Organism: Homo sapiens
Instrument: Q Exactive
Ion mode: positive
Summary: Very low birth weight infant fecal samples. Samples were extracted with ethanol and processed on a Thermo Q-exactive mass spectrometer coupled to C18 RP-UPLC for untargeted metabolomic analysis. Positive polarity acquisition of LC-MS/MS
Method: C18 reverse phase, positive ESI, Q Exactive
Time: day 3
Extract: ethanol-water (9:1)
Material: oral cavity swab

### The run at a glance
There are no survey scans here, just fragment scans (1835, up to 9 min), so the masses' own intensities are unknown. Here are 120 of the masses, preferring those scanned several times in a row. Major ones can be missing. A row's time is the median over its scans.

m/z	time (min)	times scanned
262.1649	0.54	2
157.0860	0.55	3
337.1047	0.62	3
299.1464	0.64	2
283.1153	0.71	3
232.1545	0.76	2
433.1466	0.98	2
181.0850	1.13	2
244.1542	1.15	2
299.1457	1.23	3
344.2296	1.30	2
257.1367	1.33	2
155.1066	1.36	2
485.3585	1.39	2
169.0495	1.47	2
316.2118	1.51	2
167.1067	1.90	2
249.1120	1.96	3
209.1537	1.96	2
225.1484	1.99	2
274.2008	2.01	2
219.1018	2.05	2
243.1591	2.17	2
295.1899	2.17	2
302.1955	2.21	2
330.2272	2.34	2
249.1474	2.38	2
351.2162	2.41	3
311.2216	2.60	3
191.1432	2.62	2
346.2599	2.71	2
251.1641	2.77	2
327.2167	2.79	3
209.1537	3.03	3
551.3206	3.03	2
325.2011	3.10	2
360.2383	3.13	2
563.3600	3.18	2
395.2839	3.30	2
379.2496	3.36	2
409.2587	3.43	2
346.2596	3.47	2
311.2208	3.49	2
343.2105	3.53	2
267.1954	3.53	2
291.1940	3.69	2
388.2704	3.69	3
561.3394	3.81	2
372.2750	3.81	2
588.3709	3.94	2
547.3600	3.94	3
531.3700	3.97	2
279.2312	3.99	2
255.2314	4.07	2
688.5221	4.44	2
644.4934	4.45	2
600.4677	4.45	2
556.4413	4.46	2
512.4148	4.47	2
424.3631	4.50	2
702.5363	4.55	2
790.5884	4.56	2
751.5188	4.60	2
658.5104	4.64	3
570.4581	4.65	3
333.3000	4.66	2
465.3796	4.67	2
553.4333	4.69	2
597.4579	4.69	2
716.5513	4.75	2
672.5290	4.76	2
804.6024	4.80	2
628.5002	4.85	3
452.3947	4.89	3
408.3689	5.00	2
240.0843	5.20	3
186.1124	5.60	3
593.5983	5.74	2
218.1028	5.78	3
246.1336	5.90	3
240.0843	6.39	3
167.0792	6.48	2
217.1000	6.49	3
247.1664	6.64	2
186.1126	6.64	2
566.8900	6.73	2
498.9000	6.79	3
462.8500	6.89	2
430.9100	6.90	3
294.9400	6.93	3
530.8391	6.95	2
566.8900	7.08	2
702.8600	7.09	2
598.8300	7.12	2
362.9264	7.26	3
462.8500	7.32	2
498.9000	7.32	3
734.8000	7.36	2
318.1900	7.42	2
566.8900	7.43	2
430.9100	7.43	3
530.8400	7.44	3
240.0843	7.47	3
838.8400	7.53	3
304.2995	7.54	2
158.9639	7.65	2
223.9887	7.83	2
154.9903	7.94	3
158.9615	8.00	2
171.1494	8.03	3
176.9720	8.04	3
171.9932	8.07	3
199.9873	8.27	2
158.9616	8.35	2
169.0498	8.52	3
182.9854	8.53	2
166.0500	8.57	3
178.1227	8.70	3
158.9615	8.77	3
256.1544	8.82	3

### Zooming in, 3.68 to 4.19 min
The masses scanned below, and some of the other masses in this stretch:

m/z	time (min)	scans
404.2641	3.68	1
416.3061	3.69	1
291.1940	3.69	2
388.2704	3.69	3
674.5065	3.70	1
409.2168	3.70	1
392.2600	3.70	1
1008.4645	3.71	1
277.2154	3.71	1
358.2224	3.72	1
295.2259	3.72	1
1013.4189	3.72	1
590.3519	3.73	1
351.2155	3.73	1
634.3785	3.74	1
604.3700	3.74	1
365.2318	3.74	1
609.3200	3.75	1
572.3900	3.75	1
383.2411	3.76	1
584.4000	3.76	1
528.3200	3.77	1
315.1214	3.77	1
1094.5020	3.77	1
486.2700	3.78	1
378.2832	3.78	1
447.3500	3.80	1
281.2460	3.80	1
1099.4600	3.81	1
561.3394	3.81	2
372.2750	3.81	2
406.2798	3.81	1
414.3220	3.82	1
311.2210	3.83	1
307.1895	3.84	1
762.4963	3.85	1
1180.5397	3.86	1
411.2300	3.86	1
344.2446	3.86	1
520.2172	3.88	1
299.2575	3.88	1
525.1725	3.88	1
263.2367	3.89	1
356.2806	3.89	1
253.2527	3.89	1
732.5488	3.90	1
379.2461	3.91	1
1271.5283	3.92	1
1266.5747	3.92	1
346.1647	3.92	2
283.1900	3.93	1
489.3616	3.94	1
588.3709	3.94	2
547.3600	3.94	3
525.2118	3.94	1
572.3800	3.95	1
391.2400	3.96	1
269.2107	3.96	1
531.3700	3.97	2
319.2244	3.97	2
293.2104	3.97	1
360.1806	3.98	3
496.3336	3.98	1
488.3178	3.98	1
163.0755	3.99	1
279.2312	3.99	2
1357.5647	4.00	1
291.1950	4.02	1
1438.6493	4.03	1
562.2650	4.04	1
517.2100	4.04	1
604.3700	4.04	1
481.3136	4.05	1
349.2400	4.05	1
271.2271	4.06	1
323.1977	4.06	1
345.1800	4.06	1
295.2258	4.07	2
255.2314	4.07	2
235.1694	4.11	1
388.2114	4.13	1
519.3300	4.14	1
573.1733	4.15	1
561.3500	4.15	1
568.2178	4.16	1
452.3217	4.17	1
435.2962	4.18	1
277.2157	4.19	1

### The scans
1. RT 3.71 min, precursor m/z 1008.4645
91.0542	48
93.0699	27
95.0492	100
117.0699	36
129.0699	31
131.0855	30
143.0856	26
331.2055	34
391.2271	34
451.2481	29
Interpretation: Fragments with one fitting formula: 143.0856 C11H11+, 131.0855 C10H11+, 129.0699 C10H9+, 117.0699 C9H9+, 93.0699 C7H9+, 91.0542 C7H7+.

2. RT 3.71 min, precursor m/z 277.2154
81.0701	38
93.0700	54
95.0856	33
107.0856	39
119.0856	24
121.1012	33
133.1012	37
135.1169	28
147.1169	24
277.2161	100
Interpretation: Ion formula C18H29O2+; adduct and structure open.
Peaks:
- 81.0701: C6H9+ loss of C12H20O2
- 93.0700: C7H9+ loss of C11H20O2
- 95.0856: C7H11+ loss of C11H18O2
- 107.0856: C8H11+ loss of C10H18O2
- 119.0856: C9H11+ loss of C9H18O2
- 121.1012: C9H13+ loss of C9H16O2
- 133.1012: C10H13+ loss of C8H16O2
- 135.1169: C10H15+ loss of C8H14O2
- 147.1169: C11H15+ loss of C7H14O2
- 277.2161: C18H29O2+ precursor

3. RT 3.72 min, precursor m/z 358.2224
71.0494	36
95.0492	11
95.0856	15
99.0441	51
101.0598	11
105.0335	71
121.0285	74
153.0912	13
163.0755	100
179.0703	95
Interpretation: Ion formula C18H32NO6+; adduct and structure open. Another ion of the same compound would help confirm this.
Peaks:
- 71.0494: C4H7O+
- 95.0492: C6H7O+
- 95.0856: C7H11+
- 99.0441: C5H7O2+
- 101.0598: C5H9O2+
- 105.0335: C7H5O+
- 121.0285: C7H5O2+
- 153.0912: C9H13O2+
- 163.0755: C10H11O2+
- 179.0703: C10H11O3+

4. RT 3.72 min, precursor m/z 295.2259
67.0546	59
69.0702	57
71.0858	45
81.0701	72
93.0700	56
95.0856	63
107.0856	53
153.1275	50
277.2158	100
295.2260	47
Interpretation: Ion formula C18H31O3+; adduct and structure open.
Peaks:
- 67.0546: C5H7+
- 69.0702: C5H9+
- 71.0858: C5H11+
- 81.0701: C6H9+
- 93.0700: C7H9+
- 95.0856: C7H11+
- 107.0856: C8H11+ loss of C10H20O3
- 153.1275: C10H17O+ loss of C8H14O2
- 277.2158: C18H29O2+ loss of H2O
- 295.2260: C18H31O3+ precursor

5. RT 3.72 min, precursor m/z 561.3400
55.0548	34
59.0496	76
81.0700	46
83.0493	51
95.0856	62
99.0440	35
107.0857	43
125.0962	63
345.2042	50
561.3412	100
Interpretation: Ion formula probably C30H50NaO8+. The call may need more than this one scan.
Peaks:
- 55.0548: C4H7+
- 59.0496: C3H7O+
- 81.0700: C6H9+
- 83.0493: C5H7O+
- 95.0856: C7H11+
- 99.0440: C5H7O2+
- 107.0857: C8H11+
- 125.0962: C8H13O+
- 561.3412: C30H50NaO8+ precursor

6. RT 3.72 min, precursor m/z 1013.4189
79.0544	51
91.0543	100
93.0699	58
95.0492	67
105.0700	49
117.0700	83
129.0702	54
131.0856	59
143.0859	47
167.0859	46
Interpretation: Fragments with one fitting formula: 143.0859 C11H11+, 131.0856 C10H11+, 129.0702 C10H9+, 117.0700 C9H9+, 105.0700 C8H9+, 93.0699 C7H9+, 91.0543 C7H7+, 79.0544 C6H7+.

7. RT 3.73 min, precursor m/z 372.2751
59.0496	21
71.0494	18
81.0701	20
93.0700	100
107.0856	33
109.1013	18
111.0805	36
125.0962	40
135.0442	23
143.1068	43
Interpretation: Ion formula probably C20H38NO5+. This scan alone may not settle the call.
Peaks:
- 59.0496: C3H7O+
- 71.0494: C4H7O+
- 81.0701: C6H9+
- 93.0700: C7H9+
- 107.0856: C8H11+
- 109.1013: C8H13+
- 111.0805: C7H11O+
- 125.0962: C8H13O+
- 135.0442: C8H7O2+
- 143.1068: C8H15O2+

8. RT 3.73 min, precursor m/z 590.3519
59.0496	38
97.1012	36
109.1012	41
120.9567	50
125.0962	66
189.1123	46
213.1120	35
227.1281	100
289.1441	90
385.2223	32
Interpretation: Candidate ion formulas, none certain: C29H52NO11+, score 0.15. Fragments with one fitting formula: 109.1012 C8H13+, 97.1012 C7H13+, 59.0496 C3H7O+.

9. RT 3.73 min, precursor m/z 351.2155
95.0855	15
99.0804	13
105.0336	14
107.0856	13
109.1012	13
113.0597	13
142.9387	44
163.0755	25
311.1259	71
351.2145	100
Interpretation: Ion C20H31O5+, likely [M+H]+ of C20H30O5; structure open. This scan alone may not settle the call.
Peaks:
- 95.0855: C7H11+
- 99.0804: C6H11O+
- 105.0336: C7H5O+
- 107.0856: C8H11+
- 109.1012: C8H13+
- 113.0597: C6H9O2+
- 163.0755: C10H11O2+ loss of C10H20O3
- 351.2145: C20H31O5+ precursor

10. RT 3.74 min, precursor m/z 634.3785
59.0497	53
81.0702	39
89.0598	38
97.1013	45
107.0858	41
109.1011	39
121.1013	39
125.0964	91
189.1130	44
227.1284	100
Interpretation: Ion formula probably C31H56NO12+.
Peaks:
- 59.0497: C3H7O+
- 81.0702: C6H9+
- 89.0598: C4H9O2+
- 97.1013: C7H13+
- 107.0858: C8H11+
- 109.1011: C8H13+
- 121.1013: C9H13+
- 125.0964: C8H13O+
- 189.1130: C9H17O4+
- 227.1284: C12H19O4+

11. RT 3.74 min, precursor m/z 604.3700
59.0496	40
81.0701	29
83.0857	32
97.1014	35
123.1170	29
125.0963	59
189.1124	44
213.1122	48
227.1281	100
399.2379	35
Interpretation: Ion C30H54NO11+, likely [M+NH4]+ of C30H50O11; structure open.
Peaks:
- 59.0496: C3H7O+
- 81.0701: C6H9+
- 83.0857: C6H11+
- 97.1014: C7H13+
- 123.1170: C9H15+
- 125.0963: C8H13O+
- 189.1124: C9H17O4+
- 213.1122: C11H17O4+
- 227.1281: C12H19O4+
- 399.2379: C21H35O7+

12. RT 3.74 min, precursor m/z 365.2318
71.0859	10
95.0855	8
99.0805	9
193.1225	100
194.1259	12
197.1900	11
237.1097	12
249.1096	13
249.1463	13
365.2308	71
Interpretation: Ion formula probably C21H33O5+. This scan alone may not settle the call.
Peaks:
- 71.0859: C5H11+
- 95.0855: C7H11+
- 99.0805: C6H11O+
- 193.1225: C12H17O2+ loss of C9H16O3
- 197.1900: C13H25O+ loss of C8H8O4
- 365.2308: C21H33O5+ precursor

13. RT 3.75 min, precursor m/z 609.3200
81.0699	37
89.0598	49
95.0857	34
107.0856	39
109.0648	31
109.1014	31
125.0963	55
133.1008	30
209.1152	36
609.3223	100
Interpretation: Ion formula probably C30H50NaO11+.
Peaks:
- 81.0699: C6H9+
- 89.0598: C4H9O2+
- 95.0857: C7H11+
- 107.0856: C8H11+
- 109.0648: C7H9O+
- 109.1014: C8H13+
- 125.0963: C8H13O+
- 133.1008: C10H13+
- 209.1152: C10H18NaO3+
- 609.3223: C30H50NaO11+ precursor

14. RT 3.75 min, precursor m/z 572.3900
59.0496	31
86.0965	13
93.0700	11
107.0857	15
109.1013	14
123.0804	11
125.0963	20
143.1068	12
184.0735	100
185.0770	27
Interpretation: Fragments with one fitting formula: 109.1013 C8H13+, 107.0857 C8H11+, 93.0700 C7H9+, 86.0965 C5H12N+, 59.0496 C3H7O+.

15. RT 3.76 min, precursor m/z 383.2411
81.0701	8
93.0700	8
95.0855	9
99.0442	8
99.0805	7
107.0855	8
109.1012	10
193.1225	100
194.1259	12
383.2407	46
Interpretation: Ion C21H35O6+, likely [M+H]+ of C21H34O6; structure open.
Peaks:
- 81.0701: C6H9+
- 93.0700: C7H9+
- 95.0855: C7H11+
- 99.0442: C5H7O2+
- 99.0805: C6H11O+
- 107.0855: C8H11+
- 109.1012: C8H13+
- 193.1225: C12H17O2+ loss of C9H18O4
- 383.2407: C21H35O6+ precursor

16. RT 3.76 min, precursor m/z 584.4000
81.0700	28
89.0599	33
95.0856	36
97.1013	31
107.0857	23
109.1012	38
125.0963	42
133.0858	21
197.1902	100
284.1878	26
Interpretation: Candidate ion formulas, none certain: C28H58NO11+, score 0.08. Fragments with one fitting formula: 109.1012 C8H13+, 107.0857 C8H11+, 97.1013 C7H13+, 95.0856 C7H11+, 89.0599 C4H9O2+, 81.0700 C6H9+.

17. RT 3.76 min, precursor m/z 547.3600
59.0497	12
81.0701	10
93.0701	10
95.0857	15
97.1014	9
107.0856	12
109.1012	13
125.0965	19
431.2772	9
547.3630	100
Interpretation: Ion formula probably C32H51O7+. Another ion of the same compound would help confirm this.
Peaks:
- 59.0497: C3H7O+
- 81.0701: C6H9+
- 93.0701: C7H9+
- 95.0857: C7H11+
- 97.1014: C7H13+
- 107.0856: C8H11+
- 109.1012: C8H13+
- 125.0965: C8H13O+
- 431.2772: C26H39O5+ loss of C6H12O2
- 547.3630: C32H51O7+ precursor

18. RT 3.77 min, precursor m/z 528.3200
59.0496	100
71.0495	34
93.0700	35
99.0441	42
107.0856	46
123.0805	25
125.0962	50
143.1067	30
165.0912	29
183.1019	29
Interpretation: Candidate ion formulas, none certain: C27H46NO9+, score 0.09. Fragments with one fitting formula: 107.0856 C8H11+, 93.0700 C7H9+, 59.0496 C3H7O+.

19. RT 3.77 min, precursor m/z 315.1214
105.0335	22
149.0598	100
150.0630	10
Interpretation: Likely Diethylene glycol dibenzoate, O=C(OCCOCCOC(=O)c1ccccc1)c1ccccc1 (C18H18O5, [M+H]+).
Ranked candidates for C18H18O5 [M+H]+:
- Diethylene glycol dibenzoate, O=C(OCCOCCOC(=O)c1ccccc1)c1ccccc1 84%
- other 16%
Peaks:
- 105.0335: C7H5O+ benzoyl
- 149.0598: C9H9O2+ (*CCOC(=O)c1ccccc1)

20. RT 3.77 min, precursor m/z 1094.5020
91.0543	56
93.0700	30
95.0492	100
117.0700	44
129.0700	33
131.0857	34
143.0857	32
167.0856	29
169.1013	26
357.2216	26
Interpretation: Fragments with one fitting formula: 169.1013 C13H13+, 143.0857 C11H11+, 131.0857 C10H11+, 129.0700 C10H9+, 117.0700 C9H9+, 93.0700 C7H9+, 91.0543 C7H7+.

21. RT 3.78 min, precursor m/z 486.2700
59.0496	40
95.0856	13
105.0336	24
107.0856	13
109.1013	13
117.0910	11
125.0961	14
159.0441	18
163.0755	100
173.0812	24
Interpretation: Ion C24H40NO9+, likely [M+NH4]+ of C24H36O9; structure open.
Peaks:
- 59.0496: C3H7O+
- 95.0856: C7H11+
- 105.0336: C7H5O+
- 107.0856: C8H11+
- 109.1013: C8H13+
- 117.0910: C6H13O2+
- 125.0961: C8H13O+
- 159.0441: C10H7O2+
- 163.0755: C10H11O2+
- 173.0812: C8H13O4+

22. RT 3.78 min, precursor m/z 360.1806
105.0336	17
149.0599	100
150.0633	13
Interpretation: Ion formula probably C20H26NO5+.
Peaks:
- 105.0336: C7H5O+
- 149.0599: C9H9O2+

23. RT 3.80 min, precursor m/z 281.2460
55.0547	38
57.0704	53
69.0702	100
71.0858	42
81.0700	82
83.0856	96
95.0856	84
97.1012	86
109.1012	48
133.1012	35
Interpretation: Ion formula C18H33O2+; adduct and structure open.
Peaks:
- 55.0547: C4H7+
- 57.0704: C4H9+
- 69.0702: C5H9+
- 71.0858: C5H11+
- 81.0700: C6H9+
- 83.0856: C6H11+ loss of C12H22O2
- 95.0856: C7H11+ loss of C11H22O2
- 97.1012: C7H13+ loss of C11H20O2
- 109.1012: C8H13+ loss of C10H20O2
- 133.1012: C10H13+

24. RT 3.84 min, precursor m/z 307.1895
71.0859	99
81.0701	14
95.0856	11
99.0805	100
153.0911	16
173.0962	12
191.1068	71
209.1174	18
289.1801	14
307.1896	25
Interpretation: Ion formula C18H27O4+; adduct and structure open.
Peaks:
- 71.0859: C5H11+
- 81.0701: C6H9+
- 95.0856: C7H11+
- 99.0805: C6H11O+
- 153.0911: C9H13O2+ loss of C9H14O2
- 173.0962: C12H13O+ loss of C6H14O3
- 191.1068: C12H15O2+ loss of C6H12O2
- 209.1174: C12H17O3+ loss of C6H10O
- 289.1801: C18H25O3+ loss of H2O
- 307.1896: C18H27O4+ precursor

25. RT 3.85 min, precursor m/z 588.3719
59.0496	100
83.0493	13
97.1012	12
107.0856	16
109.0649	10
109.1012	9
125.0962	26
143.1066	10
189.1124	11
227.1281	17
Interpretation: Ion C30H54NO10+, likely [M+NH4]+ of C30H50O10; structure open.
Peaks:
- 59.0496: C3H7O+
- 83.0493: C5H7O+
- 97.1012: C7H13+
- 107.0856: C8H11+
- 109.0649: C7H9O+
- 109.1012: C8H13+
- 125.0962: C8H13O+
- 143.1066: C8H15O2+
- 189.1124: C9H17O4+
- 227.1281: C12H19O4+

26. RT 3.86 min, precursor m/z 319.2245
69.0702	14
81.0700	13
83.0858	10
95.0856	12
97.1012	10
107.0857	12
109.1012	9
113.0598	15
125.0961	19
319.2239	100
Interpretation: Ion formula C20H31O3+; adduct and structure open. This scan alone may not settle the call.
Peaks:
- 69.0702: C5H9+
- 81.0700: C6H9+
- 83.0858: C6H11+
- 95.0856: C7H11+
- 97.1012: C7H13+
- 107.0857: C8H11+
- 109.1012: C8H13+
- 113.0598: C6H9O2+
- 125.0961: C8H13O+ loss of C12H18O2
- 319.2239: C20H31O3+ precursor

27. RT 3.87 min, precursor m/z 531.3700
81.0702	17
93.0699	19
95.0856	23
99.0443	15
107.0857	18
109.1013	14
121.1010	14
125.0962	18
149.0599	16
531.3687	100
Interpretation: Ion formula probably C32H51O6+.
Peaks:
- 81.0702: C6H9+
- 93.0699: C7H9+
- 95.0856: C7H11+
- 99.0443: C5H7O2+
- 107.0857: C8H11+
- 109.1013: C8H13+
- 121.1010: C9H13+
- 125.0962: C8H13O+
- 149.0599: C9H9O2+
- 531.3687: C32H51O6+ precursor

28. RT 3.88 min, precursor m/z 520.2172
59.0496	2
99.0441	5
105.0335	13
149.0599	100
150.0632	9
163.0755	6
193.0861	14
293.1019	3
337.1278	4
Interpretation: Ion C26H34NO10+, likely [M+NH4]+ of C26H30O10; structure open.
Ranked candidates for C26H30O10 [M+NH4]+:
- O=C(CCC(=O)OCCOCCOC(=O)c1ccccc1)OCCOCCOC(=O)c1ccccc1 (in silico) 23%
- other 77%
Peaks:
- 99.0441: C5H7O2+
- 105.0335: C7H5O+
- 149.0599: C9H9O2+
- 163.0755: C10H11O2+
- 193.0861: C11H13O3+

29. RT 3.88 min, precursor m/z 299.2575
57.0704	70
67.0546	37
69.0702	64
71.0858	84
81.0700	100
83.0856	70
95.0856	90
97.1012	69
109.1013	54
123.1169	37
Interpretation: Ion C18H35O3+, likely [M+H]+ of C18H34O3; structure open. Class: Fatty Acyls.
Ranked candidates for C18H34O3 [M+H]+:
- 9-Oxooctadecanoic acid, CCCCCCCCCC(=O)CCCCCCCC(=O)O 46%
- 10-Oxooctadecanoic acid, CCCCCCCCC(=O)CCCCCCCCC(=O)O 5%
- FA 18:1+1O, CCCCCCCCC1OC1CCCCCCCC(=O)O 4%
- other 45%
Peaks:
- 57.0704: C4H9+
- 67.0546: C5H7+
- 69.0702: C5H9+
- 71.0858: C5H11+
- 81.0700: C6H9+
- 83.0856: C6H11+
- 95.0856: C7H11+
- 97.1012: C7H13+
- 109.1013: C8H13+ loss of C10H22O3
- 123.1169: C9H15+ loss of C9H20O3

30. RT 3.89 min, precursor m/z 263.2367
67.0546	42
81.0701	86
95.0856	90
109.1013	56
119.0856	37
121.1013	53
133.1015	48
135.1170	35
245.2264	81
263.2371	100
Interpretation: Comes out with scan 29, and the two masses fit one molecule, C18H34O3, as [M+H]+ there and [M+H-2H2O]+ here. So this ion is probably C18H31O+.
Peaks:
- 67.0546: C5H7+ loss of C13H24O
- 81.0701: C6H9+ loss of C12H22O
- 95.0856: C7H11+ loss of C11H20O
- 109.1013: C8H13+ loss of C10H18O
- 119.0856: C9H11+ loss of C9H20O
- 121.1013: C9H13+ loss of C9H18O
- 133.1015: C10H13+ loss of C8H18O
- 135.1170: C10H15+ loss of C8H16O
- 245.2264: C18H29+ loss of H2O
- 263.2371: C18H31O+ precursor

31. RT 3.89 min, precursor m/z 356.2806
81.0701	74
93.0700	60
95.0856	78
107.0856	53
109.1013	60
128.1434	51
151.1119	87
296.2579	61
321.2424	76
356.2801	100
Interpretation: Ion formula C20H38NO4+; adduct and structure open.
Peaks:
- 81.0701: C6H9+
- 93.0700: C7H9+
- 95.0856: C7H11+
- 107.0856: C8H11+
- 109.1013: C8H13+
- 151.1119: C10H15O+
- 296.2579: C18H34NO2+ loss of C2H4O2
- 321.2424: C20H33O3+ loss of H2O + NH3
- 356.2801: C20H38NO4+ precursor

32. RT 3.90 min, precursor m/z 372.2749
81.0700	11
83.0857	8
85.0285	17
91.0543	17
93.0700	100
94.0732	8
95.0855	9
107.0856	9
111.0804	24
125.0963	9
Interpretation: Ion formula probably C20H38NO5+.
Peaks:
- 81.0700: C6H9+
- 83.0857: C6H11+
- 85.0285: C4H5O2+
- 91.0543: C7H7+
- 93.0700: C7H9+
- 95.0855: C7H11+
- 107.0856: C8H11+
- 111.0804: C7H11O+
- 125.0963: C8H13O+

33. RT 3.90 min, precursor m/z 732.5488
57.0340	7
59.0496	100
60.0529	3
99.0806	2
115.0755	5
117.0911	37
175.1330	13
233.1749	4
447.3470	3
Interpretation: C36H74O13, seen as [M+NH4]+; assigned to PPG (12), CC(O)COC(C)COC(C)COC(C)COC(C)COC(C)COC(C)COC(C)COC(C)COC(C)COC(C)COC(C)CO.
Ranked candidates for C36H74O13 [M+NH4]+:
- PPG (12), CC(O)COC(C)COC(C)COC(C)COC(C)COC(C)COC(C)COC(C)COC(C)COC(C)COC(C)COC(C)CO 95%
- other 5%
Peaks:
- 57.0340: C3H5O+
- 59.0496: C3H7O+
- 115.0755: C6H11O2+
- 117.0911: C6H13O2+
- 175.1330: C9H19O3+

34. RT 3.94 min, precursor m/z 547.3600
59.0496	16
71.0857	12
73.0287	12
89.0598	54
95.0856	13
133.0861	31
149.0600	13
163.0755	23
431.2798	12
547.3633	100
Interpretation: Ion formula probably C32H51O7+. Another ion of the same compound would help confirm this.
Peaks:
- 59.0496: C3H7O+
- 71.0857: C5H11+
- 73.0287: C3H5O2+
- 95.0856: C7H11+
- 149.0600: C9H9O2+
- 163.0755: C10H11O2+
- 431.2798: C26H39O5+ loss of C6H12O2
- 547.3633: C32H51O7+ precursor

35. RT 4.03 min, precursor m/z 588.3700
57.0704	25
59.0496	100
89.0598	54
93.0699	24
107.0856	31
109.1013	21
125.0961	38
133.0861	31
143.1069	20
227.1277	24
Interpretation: Ion C30H54NO10+, likely [M+NH4]+ of C30H50O10; structure open.
Peaks:
- 57.0704: C4H9+
- 59.0496: C3H7O+
- 89.0598: C4H9O2+
- 93.0699: C7H9+
- 107.0856: C8H11+
- 109.1013: C8H13+
- 125.0961: C8H13O+
- 133.0861: C6H13O3+
- 143.1069: C8H15O2+
- 227.1277: C12H19O4+

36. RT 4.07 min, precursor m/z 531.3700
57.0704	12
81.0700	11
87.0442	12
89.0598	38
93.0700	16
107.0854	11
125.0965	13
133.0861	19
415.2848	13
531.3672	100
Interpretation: Ion C30H52NaO6+, likely [M+Na]+ of C30H52O6; structure open.
Peaks:
- 57.0704: C4H9+
- 81.0700: C6H9+
- 87.0442: C4H7O2+
- 93.0700: C7H9+
- 107.0854: C8H11+
- 125.0965: C8H13O+
- 415.2848: C24H40NaO4+ loss of C6H12O2
- 531.3672: C30H52NaO6+ precursor

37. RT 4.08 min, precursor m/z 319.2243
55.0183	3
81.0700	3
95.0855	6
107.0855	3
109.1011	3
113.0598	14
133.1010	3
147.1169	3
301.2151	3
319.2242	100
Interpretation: Ion formula C20H31O3+; adduct and structure open. This scan alone may not settle the call.
Peaks:
- 55.0183: C3H3O+
- 81.0700: C6H9+
- 95.0855: C7H11+
- 107.0855: C8H11+
- 109.1011: C8H13+
- 113.0598: C6H9O2+
- 133.1010: C10H13+ loss of C10H18O3
- 147.1169: C11H15+ loss of C9H16O3
- 301.2151: C20H29O2+ loss of H2O
- 319.2242: C20H31O3+ precursor

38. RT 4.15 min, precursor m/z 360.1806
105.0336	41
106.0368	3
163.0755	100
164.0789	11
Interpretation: [M+NH4]+ of C20H22O5; best candidate, uncertain: Di(propylene glycol) dibenzoate, CC(COCC(C)OC(=O)c1ccccc1)OC(=O)c1ccccc1.
Ranked candidates for C20H22O5 [M+NH4]+:
- Di(propylene glycol) dibenzoate, CC(COCC(C)OC(=O)c1ccccc1)OC(=O)c1ccccc1 63%
- 2-(2-benzoyloxypropoxy)propyl benzoate, CC(COC(=O)c1ccccc1)OCC(C)OC(=O)c1ccccc1 14%
- 2-(1-benzoyloxypropan-2-yloxy)propyl benzoate, CC(COC(=O)c1ccccc1)OC(C)COC(=O)c1ccccc1 6%
- 3-(3-benzoyloxypropoxy)propyl benzoate, O=C(OCCCOCCCOC(=O)c1ccccc1)c1ccccc1 4%
- other 13%
Peaks:
- 105.0336: C7H5O+
- 163.0755: C10H11O2+ loss of C10H15NO3

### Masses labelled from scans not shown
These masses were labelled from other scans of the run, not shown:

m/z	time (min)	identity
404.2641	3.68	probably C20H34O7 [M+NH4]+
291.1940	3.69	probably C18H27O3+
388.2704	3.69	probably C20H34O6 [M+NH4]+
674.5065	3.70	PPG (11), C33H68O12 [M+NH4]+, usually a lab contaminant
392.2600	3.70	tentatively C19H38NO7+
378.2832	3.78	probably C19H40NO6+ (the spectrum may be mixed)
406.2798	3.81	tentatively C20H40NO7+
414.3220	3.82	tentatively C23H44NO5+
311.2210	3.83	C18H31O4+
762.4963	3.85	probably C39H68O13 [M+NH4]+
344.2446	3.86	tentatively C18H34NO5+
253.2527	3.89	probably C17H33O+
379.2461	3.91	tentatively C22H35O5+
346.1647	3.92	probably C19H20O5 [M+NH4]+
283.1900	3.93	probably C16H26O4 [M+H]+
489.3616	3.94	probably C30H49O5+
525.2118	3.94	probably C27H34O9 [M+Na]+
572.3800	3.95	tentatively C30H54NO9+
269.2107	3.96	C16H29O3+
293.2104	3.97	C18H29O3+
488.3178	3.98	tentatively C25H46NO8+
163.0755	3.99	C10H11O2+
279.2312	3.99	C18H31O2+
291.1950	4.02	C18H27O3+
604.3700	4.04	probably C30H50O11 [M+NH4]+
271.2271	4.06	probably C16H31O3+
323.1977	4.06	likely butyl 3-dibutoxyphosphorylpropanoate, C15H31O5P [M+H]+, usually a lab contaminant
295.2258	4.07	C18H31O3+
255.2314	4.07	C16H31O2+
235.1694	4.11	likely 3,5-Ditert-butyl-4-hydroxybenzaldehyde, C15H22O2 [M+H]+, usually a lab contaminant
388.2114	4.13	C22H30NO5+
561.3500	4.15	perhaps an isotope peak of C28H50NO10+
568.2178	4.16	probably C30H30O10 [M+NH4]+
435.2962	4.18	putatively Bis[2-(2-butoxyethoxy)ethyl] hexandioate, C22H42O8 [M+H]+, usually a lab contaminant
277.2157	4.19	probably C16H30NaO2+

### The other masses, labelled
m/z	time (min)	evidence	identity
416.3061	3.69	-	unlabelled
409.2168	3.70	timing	probably [M+Na]+ of the molecule that gives 404.2641 (C20H34O7)
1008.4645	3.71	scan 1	unlabelled
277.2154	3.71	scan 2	C18H29O2+
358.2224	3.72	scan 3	probably C18H32NO6+
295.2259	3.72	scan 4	C18H31O3+
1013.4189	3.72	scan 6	unlabelled
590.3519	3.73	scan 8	unlabelled
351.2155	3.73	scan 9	probably C20H30O5 [M+H]+
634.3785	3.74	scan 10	tentatively C31H56NO12+
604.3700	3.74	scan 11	probably C30H50O11 [M+NH4]+
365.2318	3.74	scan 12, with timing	probably [M+H-H2O]+ of the molecule that gives 383.2411 (C21H34O6)
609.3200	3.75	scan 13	tentatively C30H50NaO11+
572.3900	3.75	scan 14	unlabelled
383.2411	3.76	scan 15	probably C21H34O6 [M+H]+
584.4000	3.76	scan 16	unlabelled
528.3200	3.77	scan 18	unlabelled
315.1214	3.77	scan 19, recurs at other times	likely Diethylene glycol dibenzoate, C18H18O5 [M+H]+, usually a lab contaminant (perhaps background, or a peak's tail)
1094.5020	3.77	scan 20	unlabelled
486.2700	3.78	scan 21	probably C24H36O9 [M+NH4]+
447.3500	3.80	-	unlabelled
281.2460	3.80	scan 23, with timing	probably [M+H-H2O]+ of the molecule that gives 299.2575 (C18H34O3)
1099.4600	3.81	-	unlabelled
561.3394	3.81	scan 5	tentatively C30H50NaO8+
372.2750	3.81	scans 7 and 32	tentatively C20H38NO5+
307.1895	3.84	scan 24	C18H27O4+
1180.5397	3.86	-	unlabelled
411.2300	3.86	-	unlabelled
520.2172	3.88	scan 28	probably C26H30O10 [M+NH4]+
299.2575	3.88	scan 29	probably C18H34O3 [M+H]+
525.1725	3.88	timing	probably [M+Na]+ of the molecule that gives 520.2172 (C26H30O10)
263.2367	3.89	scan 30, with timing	probably [M+H-2H2O]+ of the molecule that gives 299.2575 (C18H34O3)
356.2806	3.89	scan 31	C20H38NO4+
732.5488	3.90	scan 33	PPG (12), C36H74O13 [M+NH4]+, usually a lab contaminant
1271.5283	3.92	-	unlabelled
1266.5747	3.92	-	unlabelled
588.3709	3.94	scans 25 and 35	probably C30H50O10 [M+NH4]+
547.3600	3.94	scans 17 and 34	tentatively C32H51O7+
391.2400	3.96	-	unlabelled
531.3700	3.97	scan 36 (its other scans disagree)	probably C30H52O6 [M+Na]+
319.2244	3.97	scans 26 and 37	probably C20H31O3+
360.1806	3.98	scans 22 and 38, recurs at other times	tentatively Di(propylene glycol) dibenzoate, C20H22O5 [M+NH4]+, usually a lab contaminant (perhaps background, or a peak's tail)
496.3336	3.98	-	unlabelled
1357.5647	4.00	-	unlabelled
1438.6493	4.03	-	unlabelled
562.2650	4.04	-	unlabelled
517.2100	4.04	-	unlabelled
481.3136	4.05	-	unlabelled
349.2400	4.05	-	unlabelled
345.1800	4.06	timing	probably [M+Na]+ of the molecule that gives 323.1977 (likely butyl 3-dibutoxyphosphorylpropanoate), usually a lab contaminant
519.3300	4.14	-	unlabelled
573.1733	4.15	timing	probably [M+Na]+ of the molecule that gives 568.2178 (C30H30O10)
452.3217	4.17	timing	probably [M+NH4]+ of the molecule that gives 435.2962 (putatively Bis[2-(2-butoxyethoxy)ethyl] hexandioate), usually a lab contaminant

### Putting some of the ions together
- At 3.68 min, 2 masses probably come from one molecule, C20H34O7: 404.2641 [M+NH4]+ and 409.2168 [M+Na]+.
- At 3.76 min, 2 masses probably come from one molecule, C21H34O6: 383.2411 [M+H]+ and 365.2318 [M+H-H2O]+.
- At 3.88 min, 2 masses probably come from one molecule, C26H30O10: 520.2172 [M+NH4]+ and 525.1725 [M+Na]+.
- At 3.88 min, 3 masses probably come from one molecule, C18H34O3: 299.2575 [M+H]+, 281.2460 [M+H-H2O]+ and 263.2367 [M+H-2H2O]+.
- At 4.06 min, 2 masses probably come from one molecule, likely butyl 3-dibutoxyphosphorylpropanoate (C15H31O5P), usually a lab contaminant: 323.1977 [M+H]+ and 345.1800 [M+Na]+.
- At 4.16 min, 2 masses probably come from one molecule, C30H30O10: 568.2178 [M+NH4]+ and 573.1733 [M+Na]+.
- At 4.18 min, 2 masses probably come from one molecule, putatively Bis[2-(2-butoxyethoxy)ethyl] hexandioate (C22H42O8), usually a lab contaminant: 435.2962 [M+H]+ and 452.3217 [M+NH4]+.